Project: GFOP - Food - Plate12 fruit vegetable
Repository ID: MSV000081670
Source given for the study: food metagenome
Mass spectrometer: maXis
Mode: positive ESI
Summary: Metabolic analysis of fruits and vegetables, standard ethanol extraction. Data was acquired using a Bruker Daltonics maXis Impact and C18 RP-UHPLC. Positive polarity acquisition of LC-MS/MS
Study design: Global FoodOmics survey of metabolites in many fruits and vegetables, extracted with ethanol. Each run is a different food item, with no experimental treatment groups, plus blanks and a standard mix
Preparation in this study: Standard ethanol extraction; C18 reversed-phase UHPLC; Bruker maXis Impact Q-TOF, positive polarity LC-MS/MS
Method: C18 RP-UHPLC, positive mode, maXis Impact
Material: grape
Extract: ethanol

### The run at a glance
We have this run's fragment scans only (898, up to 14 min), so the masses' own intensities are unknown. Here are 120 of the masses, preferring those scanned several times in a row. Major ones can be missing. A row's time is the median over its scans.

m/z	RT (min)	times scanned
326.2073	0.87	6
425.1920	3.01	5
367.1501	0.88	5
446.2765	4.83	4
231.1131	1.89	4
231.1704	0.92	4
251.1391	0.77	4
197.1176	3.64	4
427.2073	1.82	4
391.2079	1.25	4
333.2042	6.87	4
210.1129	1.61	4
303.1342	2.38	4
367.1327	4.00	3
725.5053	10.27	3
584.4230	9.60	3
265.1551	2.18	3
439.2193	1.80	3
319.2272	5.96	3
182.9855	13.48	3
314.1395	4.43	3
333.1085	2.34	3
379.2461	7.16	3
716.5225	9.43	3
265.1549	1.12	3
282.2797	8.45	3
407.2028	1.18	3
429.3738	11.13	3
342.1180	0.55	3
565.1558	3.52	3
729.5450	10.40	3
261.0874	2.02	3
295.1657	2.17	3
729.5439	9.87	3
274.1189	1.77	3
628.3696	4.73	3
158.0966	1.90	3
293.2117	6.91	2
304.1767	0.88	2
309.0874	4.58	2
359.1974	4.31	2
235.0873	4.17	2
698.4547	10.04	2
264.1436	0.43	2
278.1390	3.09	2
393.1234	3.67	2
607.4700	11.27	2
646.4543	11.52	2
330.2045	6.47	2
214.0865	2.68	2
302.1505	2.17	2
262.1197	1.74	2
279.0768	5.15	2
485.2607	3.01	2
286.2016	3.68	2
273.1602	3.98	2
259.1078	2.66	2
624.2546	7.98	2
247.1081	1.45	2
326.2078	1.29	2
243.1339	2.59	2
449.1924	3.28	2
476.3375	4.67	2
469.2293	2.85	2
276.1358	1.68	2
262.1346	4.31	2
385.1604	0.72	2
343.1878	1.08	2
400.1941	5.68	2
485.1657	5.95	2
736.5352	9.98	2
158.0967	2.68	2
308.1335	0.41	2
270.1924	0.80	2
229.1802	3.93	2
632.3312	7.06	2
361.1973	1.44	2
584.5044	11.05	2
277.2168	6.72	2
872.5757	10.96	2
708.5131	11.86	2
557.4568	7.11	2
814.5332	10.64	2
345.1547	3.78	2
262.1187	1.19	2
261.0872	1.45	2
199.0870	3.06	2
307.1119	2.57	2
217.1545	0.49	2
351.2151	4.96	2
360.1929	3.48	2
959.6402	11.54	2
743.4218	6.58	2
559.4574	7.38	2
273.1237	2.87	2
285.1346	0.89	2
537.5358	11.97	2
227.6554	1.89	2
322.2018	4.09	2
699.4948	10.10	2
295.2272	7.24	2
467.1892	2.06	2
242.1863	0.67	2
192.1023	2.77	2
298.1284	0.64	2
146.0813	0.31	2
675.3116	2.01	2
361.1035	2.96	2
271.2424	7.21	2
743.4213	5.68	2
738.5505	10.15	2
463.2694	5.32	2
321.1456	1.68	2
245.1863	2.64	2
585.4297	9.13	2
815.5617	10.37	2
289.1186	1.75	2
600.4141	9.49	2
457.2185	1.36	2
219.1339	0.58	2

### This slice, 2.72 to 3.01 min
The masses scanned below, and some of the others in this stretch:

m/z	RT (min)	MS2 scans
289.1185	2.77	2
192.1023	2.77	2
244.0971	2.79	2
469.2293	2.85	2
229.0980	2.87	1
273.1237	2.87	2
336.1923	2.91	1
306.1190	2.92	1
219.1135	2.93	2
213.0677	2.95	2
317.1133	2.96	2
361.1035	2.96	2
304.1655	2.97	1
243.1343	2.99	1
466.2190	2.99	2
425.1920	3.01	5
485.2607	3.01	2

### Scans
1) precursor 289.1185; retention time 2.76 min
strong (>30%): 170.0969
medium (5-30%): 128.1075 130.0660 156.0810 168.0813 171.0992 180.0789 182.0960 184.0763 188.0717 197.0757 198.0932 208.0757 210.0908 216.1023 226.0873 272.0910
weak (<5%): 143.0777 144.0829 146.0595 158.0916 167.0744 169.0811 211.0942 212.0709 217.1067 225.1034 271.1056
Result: Ion C15H17N2O4+, likely [M+H]+ of C15H16N2O4; structure open. Estimated probability 0.97.
Fragment ions:
- m/z 130.0660 C9H8N+ (C6H9NO4 lost)
- m/z 146.0595 C9H8NO+ (C6H9NO3 lost)
- m/z 156.0810 C11H10N+ (C4H7NO4 lost)
- m/z 168.0813 C12H10N+ (C3H7NO4 lost)
- m/z 170.0969 C12H12N+ (C3H5NO4 lost)
- m/z 180.0789 C10H12O3+•
- m/z 182.0960 C13H12N+ (C2H5NO4 lost)
- m/z 184.0763 C12H10NO+ (C3H7NO3 lost)
- m/z 188.0717 C11H10NO2+ (C4H7NO2 lost)
- m/z 208.0757 C14H10NO+
- m/z 210.0908 C14H12NO+ (CH5NO3 lost)
- m/z 216.1023 C13H14NO2+ (C2H3NO2 lost)
- m/z 226.0873 C14H12NO2+ (CH5NO2 lost)
Structure candidates for C15H16N2O4 [M+H]+, most likely first:
- O=C(O)CCC1NC(C(=O)O)Cc2c1[nH]c1ccccc21 (0.49)
- O=C(O)CCC1(C(=O)O)NCCc2c1[nH]c1ccccc21 (0.09)
- other (0.42)

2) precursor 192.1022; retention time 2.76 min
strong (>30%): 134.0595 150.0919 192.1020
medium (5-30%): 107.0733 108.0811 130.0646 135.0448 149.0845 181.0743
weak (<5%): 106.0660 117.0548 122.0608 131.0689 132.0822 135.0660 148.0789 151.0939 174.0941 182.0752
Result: Tentative composition C11H14NO2+. The call may need more than this one scan. Estimated probability 0.75.
Fragment ions:
- m/z 106.0660 C7H8N+ (C4H6O2 lost)
- m/z 107.0733 C7H9N+•
- m/z 108.0811 C7H10N+ (C4H4O2 lost)
- m/z 130.0646 C9H8N+ (C2H6O2 lost)
- m/z 134.0595 C8H8NO+ (C3H6O lost)
- m/z 135.0448 C8H7O2+ (C3H7N lost)
- m/z 149.0845 C9H11NO+•
- m/z 150.0919 C9H12NO+ (C2H2O lost)
- m/z 192.1020 C11H14NO2+ (precursor)

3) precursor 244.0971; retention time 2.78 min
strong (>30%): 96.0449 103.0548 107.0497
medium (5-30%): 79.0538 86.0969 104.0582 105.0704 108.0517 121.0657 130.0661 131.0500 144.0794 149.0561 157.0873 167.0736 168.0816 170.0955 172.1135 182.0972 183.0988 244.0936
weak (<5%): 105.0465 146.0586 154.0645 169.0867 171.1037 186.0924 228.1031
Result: Ion C14H14NO3+, likely [M+H]+ of C14H13NO3; structure open. Estimated probability 0.76.
Fragment ions:
- m/z 79.0538 C6H7+ (C8H7NO3 lost)
- m/z 96.0449 C5H6NO+ (C9H8O2 lost)
- m/z 103.0548 C8H7+ (C6H7NO3 lost)
- m/z 105.0704 C8H9+ (C6H5NO3 lost)
- m/z 107.0497 C7H7O+ (C7H7NO2 lost)
- m/z 121.0657 C8H9O+ (C6H5NO2 lost)
- m/z 130.0661 C9H8N+ (C5H6O3 lost)
- m/z 131.0500 C9H7O+ (C5H7NO2 lost)
- m/z 167.0736 C12H9N+•
- m/z 168.0816 C12H10N+ (C2H4O3 lost)
- m/z 182.0972 C13H12N+ (CH2O3 lost)
Structure candidates, most likely first:
- 3-phenyl-2-pyridin-2-yloxypropanoic acid, O=C(O)C(Cc1ccccc1)Oc1ccccn1 as [M+H]+ (0.15)
- 2-(2-formylpyrrol-1-yl)-3-phenylpropanoic acid, O=Cc1cccn1C(Cc1ccccc1)C(=O)O as [M+H]+ (0.06)
- 2-(3-hydroxypyridin-1-ium-1-yl)-3-phenylpropanoate, O=C(O)C(Cc1ccccc1)[n+]1cccc(O)c1 as [M]+ (0.04)
- 3-(4-oxo-1-pyridinyl)-2-phenylpropanoic acid, O=C(O)C(Cn1ccc(=O)cc1)c1ccccc1 as [M+H]+ (0.04)
- other (0.71)

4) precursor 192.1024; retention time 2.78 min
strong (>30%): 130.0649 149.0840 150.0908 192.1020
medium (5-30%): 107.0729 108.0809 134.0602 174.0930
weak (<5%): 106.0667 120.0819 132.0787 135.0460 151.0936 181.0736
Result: Ion formula C11H14NO2+; adduct and structure open. Estimated probability 1.00.
Fragment ions:
- m/z 107.0729 C7H9N+•
- m/z 108.0809 C7H10N+ (C4H4O2 lost)
- m/z 120.0819 C8H10N+ (C3H4O2 lost)
- m/z 130.0649 C9H8N+ (C2H6O2 lost)
- m/z 134.0602 C8H8NO+ (C3H6O lost)
- m/z 149.0840 C9H11NO+•
- m/z 150.0908 C9H12NO+ (C2H2O lost)
- m/z 192.1020 C11H14NO2+ (precursor)

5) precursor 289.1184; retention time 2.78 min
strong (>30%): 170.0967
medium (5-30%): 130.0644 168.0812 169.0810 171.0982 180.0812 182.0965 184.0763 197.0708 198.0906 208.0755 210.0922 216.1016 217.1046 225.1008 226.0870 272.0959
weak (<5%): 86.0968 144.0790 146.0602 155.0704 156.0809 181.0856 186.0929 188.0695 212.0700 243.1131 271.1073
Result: Ion C15H17N2O4+, likely [M+H]+ of C15H16N2O4; structure open. Estimated probability 0.98.
Fragment ions:
- m/z 130.0644 C9H8N+ (C6H9NO4 lost)
- m/z 146.0602 C9H8NO+ (C6H9NO3 lost)
- m/z 156.0809 C11H10N+ (C4H7NO4 lost)
- m/z 168.0812 C12H10N+ (C3H7NO4 lost)
- m/z 170.0967 C12H12N+ (C3H5NO4 lost)
- m/z 180.0812 C13H10N+ (C2H7NO4 lost)
- m/z 182.0965 C13H12N+ (C2H5NO4 lost)
- m/z 184.0763 C12H10NO+ (C3H7NO3 lost)
- m/z 197.0708 C12H9N2O+ (C3H8O3 lost)
- m/z 208.0755 C14H10NO+
- m/z 210.0922 C14H12NO+ (CH5NO3 lost)
- m/z 216.1016 C13H14NO2+ (C2H3NO2 lost)
- m/z 226.0870 C14H12NO2+ (CH5NO2 lost)
- m/z 243.1131 C14H15N2O2+ (CH2O2 lost)
Structure candidates for C15H16N2O4 [M+H]+, most likely first:
- O=C(O)CCC1NC(C(=O)O)Cc2c1[nH]c1ccccc21 (0.49)
- O=C(O)CCC1(C(=O)O)NCCc2c1[nH]c1ccccc21 (0.09)
- other (0.42)

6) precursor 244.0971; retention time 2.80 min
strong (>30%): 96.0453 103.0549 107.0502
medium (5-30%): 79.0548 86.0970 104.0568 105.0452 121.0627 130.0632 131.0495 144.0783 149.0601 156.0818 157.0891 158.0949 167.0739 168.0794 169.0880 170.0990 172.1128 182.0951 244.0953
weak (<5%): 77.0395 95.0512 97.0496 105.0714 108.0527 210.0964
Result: Ion C14H14NO3+, likely [M+H]+ of C14H13NO3; structure open. Estimated probability 0.75.
Fragment ions:
- m/z 77.0395 C6H5+ (C8H9NO3 lost)
- m/z 79.0548 C6H7+ (C8H7NO3 lost)
- m/z 96.0453 C5H6NO+ (C9H8O2 lost)
- m/z 103.0549 C8H7+ (C6H7NO3 lost)
- m/z 107.0502 C7H7O+ (C7H7NO2 lost)
- m/z 131.0495 C9H7O+ (C5H7NO2 lost)
- m/z 149.0601 C9H9O2+ (C5H5NO lost)
- m/z 156.0818 C11H10N+ (C3H4O3 lost)
- m/z 157.0891 C11H11N+•
- m/z 167.0739 C12H9N+•
- m/z 172.1128 C12H14N+ (C2O3 lost)
- m/z 244.0953 C14H14NO3+ (precursor)
Structure candidates, most likely first:
- 3-phenyl-2-pyridin-2-yloxypropanoic acid, O=C(O)C(Cc1ccccc1)Oc1ccccn1 as [M+H]+ (0.15)
- 2-(2-formylpyrrol-1-yl)-3-phenylpropanoic acid, O=Cc1cccn1C(Cc1ccccc1)C(=O)O as [M+H]+ (0.06)
- 2-(3-hydroxypyridin-1-ium-1-yl)-3-phenylpropanoate, O=C(O)C(Cc1ccccc1)[n+]1cccc(O)c1 as [M]+ (0.04)
- 3-(4-oxo-1-pyridinyl)-2-phenylpropanoic acid, O=C(O)C(Cn1ccc(=O)cc1)c1ccccc1 as [M+H]+ (0.04)
- other (0.71)

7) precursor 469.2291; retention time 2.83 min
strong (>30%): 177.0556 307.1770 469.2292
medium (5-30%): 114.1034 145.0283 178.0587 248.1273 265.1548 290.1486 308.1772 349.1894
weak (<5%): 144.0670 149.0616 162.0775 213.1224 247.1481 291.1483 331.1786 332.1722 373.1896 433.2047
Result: Ion C21H33N4O8+, likely [M+H]+ of C21H32N4O8; structure open. Estimated probability 0.77.
Fragment ions:
- m/z 114.1034 C5H12N3+
- m/z 145.0283 C9H5O2+
- m/z 177.0556 C10H9O3+
- m/z 265.1548 C14H21N2O3+
- m/z 307.1770 C15H23N4O3+ (C6H10O5 lost)
- m/z 308.1772 C19H22N3O+
- m/z 469.2292 C21H33N4O8+ (precursor)

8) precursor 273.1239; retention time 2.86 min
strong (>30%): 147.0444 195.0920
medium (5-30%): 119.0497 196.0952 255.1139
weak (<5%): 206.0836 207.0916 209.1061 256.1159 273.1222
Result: [M+H]+ of C15H16N2O3; best candidate, uncertain: 4-(9H-Pyrido[3,4-b]indol-1-yl)-1,2,4-butanetriol, OCC(O)CC(O)c1nccc2c1[nH]c1ccccc12. Estimated probability 0.52.
Fragment ions:
- m/z 119.0497 C8H7O+ (C7H10N2O2 lost)
- m/z 147.0444 C9H7O2+ (C6H10N2O lost)
- m/z 195.0920 C13H11N2+ (C2H6O3 lost)
- m/z 255.1139 C15H15N2O2+ (H2O lost)
- m/z 273.1222 C15H17N2O3+ (precursor)
Structure candidates for C15H16N2O3 [M+H]+, most likely first:
- 4-(9H-Pyrido[3,4-b]indol-1-yl)-1,2,4-butanetriol, OCC(O)CC(O)c1nccc2c1[nH]c1ccccc12 (0.52)
- Cc1cnc(C(O)C(O)CO)c2[nH]c3ccccc3c12 (in silico) (0.03)
- other (0.45)

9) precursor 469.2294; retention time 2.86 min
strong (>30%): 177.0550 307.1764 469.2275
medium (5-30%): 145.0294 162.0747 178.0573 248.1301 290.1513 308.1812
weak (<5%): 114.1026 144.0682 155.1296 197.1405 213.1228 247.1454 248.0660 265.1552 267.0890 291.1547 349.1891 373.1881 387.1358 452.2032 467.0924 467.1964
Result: Ion C21H33N4O8+, likely [M+H]+ of C21H32N4O8; structure open. Estimated probability 0.76.
Fragment ions:
- m/z 114.1026 C5H12N3+
- m/z 145.0294 C9H5O2+
- m/z 177.0550 C10H9O3+
- m/z 265.1552 C14H21N2O3+
- m/z 290.1513 C15H20N3O3+ (C6H13NO5 lost)
- m/z 469.2275 C21H33N4O8+ (precursor)

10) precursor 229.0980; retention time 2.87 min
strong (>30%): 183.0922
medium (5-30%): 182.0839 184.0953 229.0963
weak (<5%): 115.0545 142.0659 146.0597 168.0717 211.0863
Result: [M+H]+ of C13H12N2O2, probably CC1=NC(C(=O)O)Cc2c1[nH]c1ccccc21. Estimated probability 0.72.
Fragment ions:
- m/z 115.0545 C9H7+ (C4H6N2O2 lost)
- m/z 182.0839 C12H10N2+•
- m/z 183.0922 C12H11N2+ (CH2O2 lost)
- m/z 229.0963 C13H13N2O2+ (precursor)
Structure candidates for C13H12N2O2 [M+H]+, most likely first:
- CC1=NC(C(=O)O)Cc2c1[nH]c1ccccc21 (0.72)
- other (0.28)

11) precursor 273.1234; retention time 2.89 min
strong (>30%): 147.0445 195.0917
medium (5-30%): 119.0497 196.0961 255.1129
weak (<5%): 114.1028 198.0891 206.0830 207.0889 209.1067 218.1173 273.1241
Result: [M+H]+ of C15H16N2O3; best candidate, uncertain: 4-(9H-Pyrido[3,4-b]indol-1-yl)-1,2,4-butanetriol, OCC(O)CC(O)c1nccc2c1[nH]c1ccccc12. Estimated probability 0.51. Likely class: Harmala alkaloids.
Fragment ions:
- m/z 119.0497 C8H7O+ (C7H10N2O2 lost)
- m/z 147.0445 C9H7O2+ (C6H10N2O lost)
- m/z 195.0917 C13H11N2+ (C2H6O3 lost)
- m/z 255.1129 C15H15N2O2+ (H2O lost)
- m/z 273.1241 C15H17N2O3+ (precursor)
Structure candidates for C15H16N2O3 [M+H]+, most likely first:
- 4-(9H-Pyrido[3,4-b]indol-1-yl)-1,2,4-butanetriol, OCC(O)CC(O)c1nccc2c1[nH]c1ccccc12 (0.51)
- Cc1cnc(C(O)C(O)CO)c2[nH]c3ccccc3c12 (in silico) (0.03)
- other (0.46)

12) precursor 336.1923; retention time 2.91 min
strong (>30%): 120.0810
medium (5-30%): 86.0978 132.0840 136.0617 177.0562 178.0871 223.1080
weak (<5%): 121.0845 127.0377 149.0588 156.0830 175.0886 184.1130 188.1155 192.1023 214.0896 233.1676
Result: Ion C17H26N3O4+, likely [M+H]+ of C17H25N3O4; structure open. Estimated probability 0.94.
Fragment ions:
- m/z 120.0810 C8H10N+
- m/z 136.0617 C4H10NO4+
- m/z 178.0871 C10H12NO2+ (C7H14N2O2 lost)
- m/z 223.1080 C11H15N2O3+ (C6H11NO lost)
Structure candidates for C17H25N3O4 [M+H]+, most likely first:
- Phe-Leu-Gly, CC(C)CC(NC(=O)C(N)Cc1ccccc1)C(=O)NCC(=O)O (0.11)
- Phe-Ile-Gly, CCC(C)C(NC(=O)C(N)Cc1ccccc1)C(=O)NCC(=O)O (0.10)
- other (0.79)

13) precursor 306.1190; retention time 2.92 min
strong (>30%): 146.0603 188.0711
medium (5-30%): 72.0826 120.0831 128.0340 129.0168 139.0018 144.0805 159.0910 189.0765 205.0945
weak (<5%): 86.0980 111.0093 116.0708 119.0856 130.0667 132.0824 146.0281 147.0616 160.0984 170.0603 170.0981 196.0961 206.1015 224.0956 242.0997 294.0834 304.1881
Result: Formula candidates: C12H20NO8+ 0.65. If C12H20NO8+: assigned product ions: 188.0711 C11H10NO2+, 170.0603 C11H8NO+, 119.0856 C9H11+.

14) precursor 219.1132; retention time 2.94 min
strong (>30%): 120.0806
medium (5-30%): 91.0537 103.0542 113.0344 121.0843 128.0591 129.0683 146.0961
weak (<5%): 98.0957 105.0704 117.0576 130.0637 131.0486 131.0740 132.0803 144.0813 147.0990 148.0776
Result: Ion C12H15N2O2+, likely [M+H]+ of C12H14N2O2; structure open. Estimated probability 0.98.
Fragment ions:
- m/z 91.0537 C7H7+ (C5H8N2O2 lost)
- m/z 103.0542 C8H7+ (C4H8N2O2 lost)
- m/z 113.0344 C4H5N2O2+ (C8H10 lost)
- m/z 120.0806 C8H10N+ (C4H5NO2 lost)
- m/z 146.0961 C10H12N+ (C2H3NO2 lost)
Structure candidates for C12H14N2O2 [M+H]+, most likely first:
- Cyclo(L-Phe-Ala), CC1NC(=O)C(Cc2ccccc2)NC1=O (0.45)
- other (0.55)

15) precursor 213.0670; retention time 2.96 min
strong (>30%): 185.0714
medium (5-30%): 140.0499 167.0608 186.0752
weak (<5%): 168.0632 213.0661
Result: Ion C12H9N2O2+, likely [M+H]+ of C12H8N2O2; structure open. Estimated probability 1.00.
Fragment ions:
- m/z 140.0499 C10H6N+ (C2H3NO2 lost)
- m/z 167.0608 C11H7N2+ (CH2O2 lost)
- m/z 185.0714 C11H9N2O+ (CO lost)
- m/z 213.0661 C12H9N2O2+ (precursor)
Structure candidates for C12H8N2O2 [M+H]+, most likely first:
- 9H-pyrido[3,4-b]indole-3-carboxylic acid, O=C(O)c1cc2c(cn1)[nH]c1ccccc12 (0.24)
- 1,6-Phenazinediol, O=c1cccc2[nH]c3c(O)cccc3nc1-2 (0.05)
- other (0.71)

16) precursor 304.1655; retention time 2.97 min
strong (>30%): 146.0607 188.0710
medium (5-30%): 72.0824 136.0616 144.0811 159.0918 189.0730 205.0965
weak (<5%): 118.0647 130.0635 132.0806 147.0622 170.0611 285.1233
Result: Ion formula C16H22N3O3+; adduct and structure open. Estimated probability 0.99. Likely class: Carboxylic acids and derivatives.
Fragment ions:
- m/z 144.0811 C10H10N+ (C6H12N2O3 lost)
- m/z 146.0607 C9H8NO+ (C7H14N2O2 lost)
- m/z 159.0918 C10H11N2+ (C6H11NO3 lost)
- m/z 170.0611 C11H8NO+ (C5H14N2O2 lost)
- m/z 188.0710 C11H10NO2+ (C5H12N2O lost)

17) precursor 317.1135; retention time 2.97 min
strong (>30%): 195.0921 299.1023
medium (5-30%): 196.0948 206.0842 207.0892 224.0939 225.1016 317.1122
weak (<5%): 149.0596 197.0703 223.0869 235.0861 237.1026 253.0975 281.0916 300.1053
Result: Ion C16H17N2O5+, likely [M+H]+ of C16H16N2O5; structure open. Estimated probability 0.75.
Fragment ions:
- m/z 149.0596 C9H9O2+ (C7H8N2O3 lost)
- m/z 195.0921 C13H11N2+ (C3H6O5 lost)
- m/z 206.0842 C14H10N2+•
- m/z 224.0939 C14H12N2O+•
- m/z 299.1023 C16H15N2O4+ (H2O lost)
- m/z 317.1122 C16H17N2O5+ (precursor)
Structure candidates for C16H16N2O5 [M+H]+, most likely first:
- O=C(O)C(O)C(O)CC(O)c1nccc2c1[nH]c1ccccc12 (in silico) (0.15)
- other (0.85)

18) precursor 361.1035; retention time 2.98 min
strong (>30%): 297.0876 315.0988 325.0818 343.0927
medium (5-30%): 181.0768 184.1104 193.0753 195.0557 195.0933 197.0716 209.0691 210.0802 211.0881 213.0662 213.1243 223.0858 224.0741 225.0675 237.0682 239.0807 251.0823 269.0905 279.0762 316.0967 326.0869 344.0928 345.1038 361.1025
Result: Neutral losses: H2O to 343.0927, 2 H2O to 325.0818, CH2O2 to 315.0988, CH2O2 + H2O to 297.0876.

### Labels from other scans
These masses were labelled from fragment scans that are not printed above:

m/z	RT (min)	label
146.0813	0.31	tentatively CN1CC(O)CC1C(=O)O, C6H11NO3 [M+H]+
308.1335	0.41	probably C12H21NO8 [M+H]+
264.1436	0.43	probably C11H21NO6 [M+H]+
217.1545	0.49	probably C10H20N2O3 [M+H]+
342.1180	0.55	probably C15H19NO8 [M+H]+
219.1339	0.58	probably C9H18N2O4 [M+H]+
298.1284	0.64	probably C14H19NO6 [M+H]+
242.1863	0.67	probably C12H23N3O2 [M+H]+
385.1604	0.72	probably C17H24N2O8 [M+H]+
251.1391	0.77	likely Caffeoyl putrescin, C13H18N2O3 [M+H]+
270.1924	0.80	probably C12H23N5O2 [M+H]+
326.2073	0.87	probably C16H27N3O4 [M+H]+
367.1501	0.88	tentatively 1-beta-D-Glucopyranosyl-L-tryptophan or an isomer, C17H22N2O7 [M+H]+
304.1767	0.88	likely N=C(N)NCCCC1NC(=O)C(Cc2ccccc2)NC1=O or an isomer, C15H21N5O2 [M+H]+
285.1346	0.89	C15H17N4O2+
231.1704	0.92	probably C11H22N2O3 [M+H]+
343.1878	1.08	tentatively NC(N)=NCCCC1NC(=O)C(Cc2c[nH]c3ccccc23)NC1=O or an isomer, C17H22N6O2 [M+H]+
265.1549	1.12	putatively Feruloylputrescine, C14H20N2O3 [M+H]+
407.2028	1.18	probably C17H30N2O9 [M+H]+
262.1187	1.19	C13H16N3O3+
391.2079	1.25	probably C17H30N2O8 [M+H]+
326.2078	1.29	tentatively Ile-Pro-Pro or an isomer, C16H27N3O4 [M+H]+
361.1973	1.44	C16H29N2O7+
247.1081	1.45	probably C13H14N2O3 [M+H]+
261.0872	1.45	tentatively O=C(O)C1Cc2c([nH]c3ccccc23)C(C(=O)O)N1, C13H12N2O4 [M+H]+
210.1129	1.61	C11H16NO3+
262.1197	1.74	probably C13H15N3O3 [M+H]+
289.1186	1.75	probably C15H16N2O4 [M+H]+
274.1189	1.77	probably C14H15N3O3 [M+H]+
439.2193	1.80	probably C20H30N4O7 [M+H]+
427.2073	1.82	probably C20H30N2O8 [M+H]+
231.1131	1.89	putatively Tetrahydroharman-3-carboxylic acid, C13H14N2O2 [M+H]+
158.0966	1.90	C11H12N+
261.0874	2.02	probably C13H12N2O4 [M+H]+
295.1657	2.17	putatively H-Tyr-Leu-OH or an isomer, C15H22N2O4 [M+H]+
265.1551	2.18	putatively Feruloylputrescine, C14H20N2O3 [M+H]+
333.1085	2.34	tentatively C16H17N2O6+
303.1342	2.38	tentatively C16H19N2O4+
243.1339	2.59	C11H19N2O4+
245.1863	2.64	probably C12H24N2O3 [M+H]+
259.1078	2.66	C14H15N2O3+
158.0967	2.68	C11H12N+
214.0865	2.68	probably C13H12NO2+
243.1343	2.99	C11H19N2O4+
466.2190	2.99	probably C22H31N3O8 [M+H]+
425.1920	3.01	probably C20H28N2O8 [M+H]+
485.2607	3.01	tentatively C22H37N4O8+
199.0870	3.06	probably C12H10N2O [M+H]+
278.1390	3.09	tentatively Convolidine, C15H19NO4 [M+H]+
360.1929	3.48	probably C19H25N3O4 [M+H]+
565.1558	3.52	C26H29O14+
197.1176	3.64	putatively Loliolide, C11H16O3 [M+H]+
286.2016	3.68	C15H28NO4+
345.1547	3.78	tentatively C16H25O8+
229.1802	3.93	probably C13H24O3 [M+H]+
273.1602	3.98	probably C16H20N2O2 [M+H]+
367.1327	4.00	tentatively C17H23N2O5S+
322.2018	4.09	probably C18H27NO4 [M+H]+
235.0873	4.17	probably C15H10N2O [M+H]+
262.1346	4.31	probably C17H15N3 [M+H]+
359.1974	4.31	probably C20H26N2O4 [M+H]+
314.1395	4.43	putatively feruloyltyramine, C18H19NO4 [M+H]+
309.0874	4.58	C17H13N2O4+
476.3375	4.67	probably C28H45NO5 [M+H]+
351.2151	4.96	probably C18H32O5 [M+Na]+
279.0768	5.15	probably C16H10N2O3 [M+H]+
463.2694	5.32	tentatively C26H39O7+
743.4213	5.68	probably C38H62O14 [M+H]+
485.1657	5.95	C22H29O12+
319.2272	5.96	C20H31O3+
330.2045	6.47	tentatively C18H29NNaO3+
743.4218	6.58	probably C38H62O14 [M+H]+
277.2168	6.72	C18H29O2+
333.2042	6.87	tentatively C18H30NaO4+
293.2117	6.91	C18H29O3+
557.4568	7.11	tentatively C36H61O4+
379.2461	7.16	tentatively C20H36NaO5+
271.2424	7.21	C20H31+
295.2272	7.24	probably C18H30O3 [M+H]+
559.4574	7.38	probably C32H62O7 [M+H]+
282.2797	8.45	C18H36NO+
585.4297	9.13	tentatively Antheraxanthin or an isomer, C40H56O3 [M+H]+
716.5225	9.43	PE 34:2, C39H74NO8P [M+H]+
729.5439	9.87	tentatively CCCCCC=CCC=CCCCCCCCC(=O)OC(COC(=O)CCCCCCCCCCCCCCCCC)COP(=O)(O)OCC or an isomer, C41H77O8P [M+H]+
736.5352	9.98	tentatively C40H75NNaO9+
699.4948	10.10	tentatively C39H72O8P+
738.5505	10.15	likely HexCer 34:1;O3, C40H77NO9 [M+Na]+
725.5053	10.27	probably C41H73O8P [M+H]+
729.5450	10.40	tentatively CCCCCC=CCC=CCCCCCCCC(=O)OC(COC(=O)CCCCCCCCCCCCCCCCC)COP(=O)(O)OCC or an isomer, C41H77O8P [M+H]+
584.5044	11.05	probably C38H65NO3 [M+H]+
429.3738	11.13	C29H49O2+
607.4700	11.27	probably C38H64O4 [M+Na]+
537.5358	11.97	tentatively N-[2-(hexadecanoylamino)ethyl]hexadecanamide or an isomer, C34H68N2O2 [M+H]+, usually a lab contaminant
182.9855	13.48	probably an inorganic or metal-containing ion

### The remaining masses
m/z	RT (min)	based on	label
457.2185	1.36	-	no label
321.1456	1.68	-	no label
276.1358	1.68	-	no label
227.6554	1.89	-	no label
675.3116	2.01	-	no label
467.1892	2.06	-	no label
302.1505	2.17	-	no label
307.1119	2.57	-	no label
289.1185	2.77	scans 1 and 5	probably C15H16N2O4 [M+H]+
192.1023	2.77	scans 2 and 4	tentatively C11H14NO2+
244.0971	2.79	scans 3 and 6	probably C14H13NO3 [M+H]+
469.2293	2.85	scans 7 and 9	probably C21H32N4O8 [M+H]+
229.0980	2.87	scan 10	likely CC1=NC(C(=O)O)Cc2c1[nH]c1ccccc21, C13H12N2O2 [M+H]+
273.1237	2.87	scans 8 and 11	tentatively 4-(9H-Pyrido[3,4-b]indol-1-yl)-1,2,4-butanetriol, C15H16N2O3 [M+H]+
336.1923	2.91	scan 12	probably C17H25N3O4 [M+H]+
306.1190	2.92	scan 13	no label
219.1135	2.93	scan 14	probably C12H14N2O2 [M+H]+
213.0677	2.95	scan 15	probably C12H8N2O2 [M+H]+
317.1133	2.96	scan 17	probably C16H16N2O5 [M+H]+
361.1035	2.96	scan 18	no label
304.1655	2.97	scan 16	C16H22N3O3+
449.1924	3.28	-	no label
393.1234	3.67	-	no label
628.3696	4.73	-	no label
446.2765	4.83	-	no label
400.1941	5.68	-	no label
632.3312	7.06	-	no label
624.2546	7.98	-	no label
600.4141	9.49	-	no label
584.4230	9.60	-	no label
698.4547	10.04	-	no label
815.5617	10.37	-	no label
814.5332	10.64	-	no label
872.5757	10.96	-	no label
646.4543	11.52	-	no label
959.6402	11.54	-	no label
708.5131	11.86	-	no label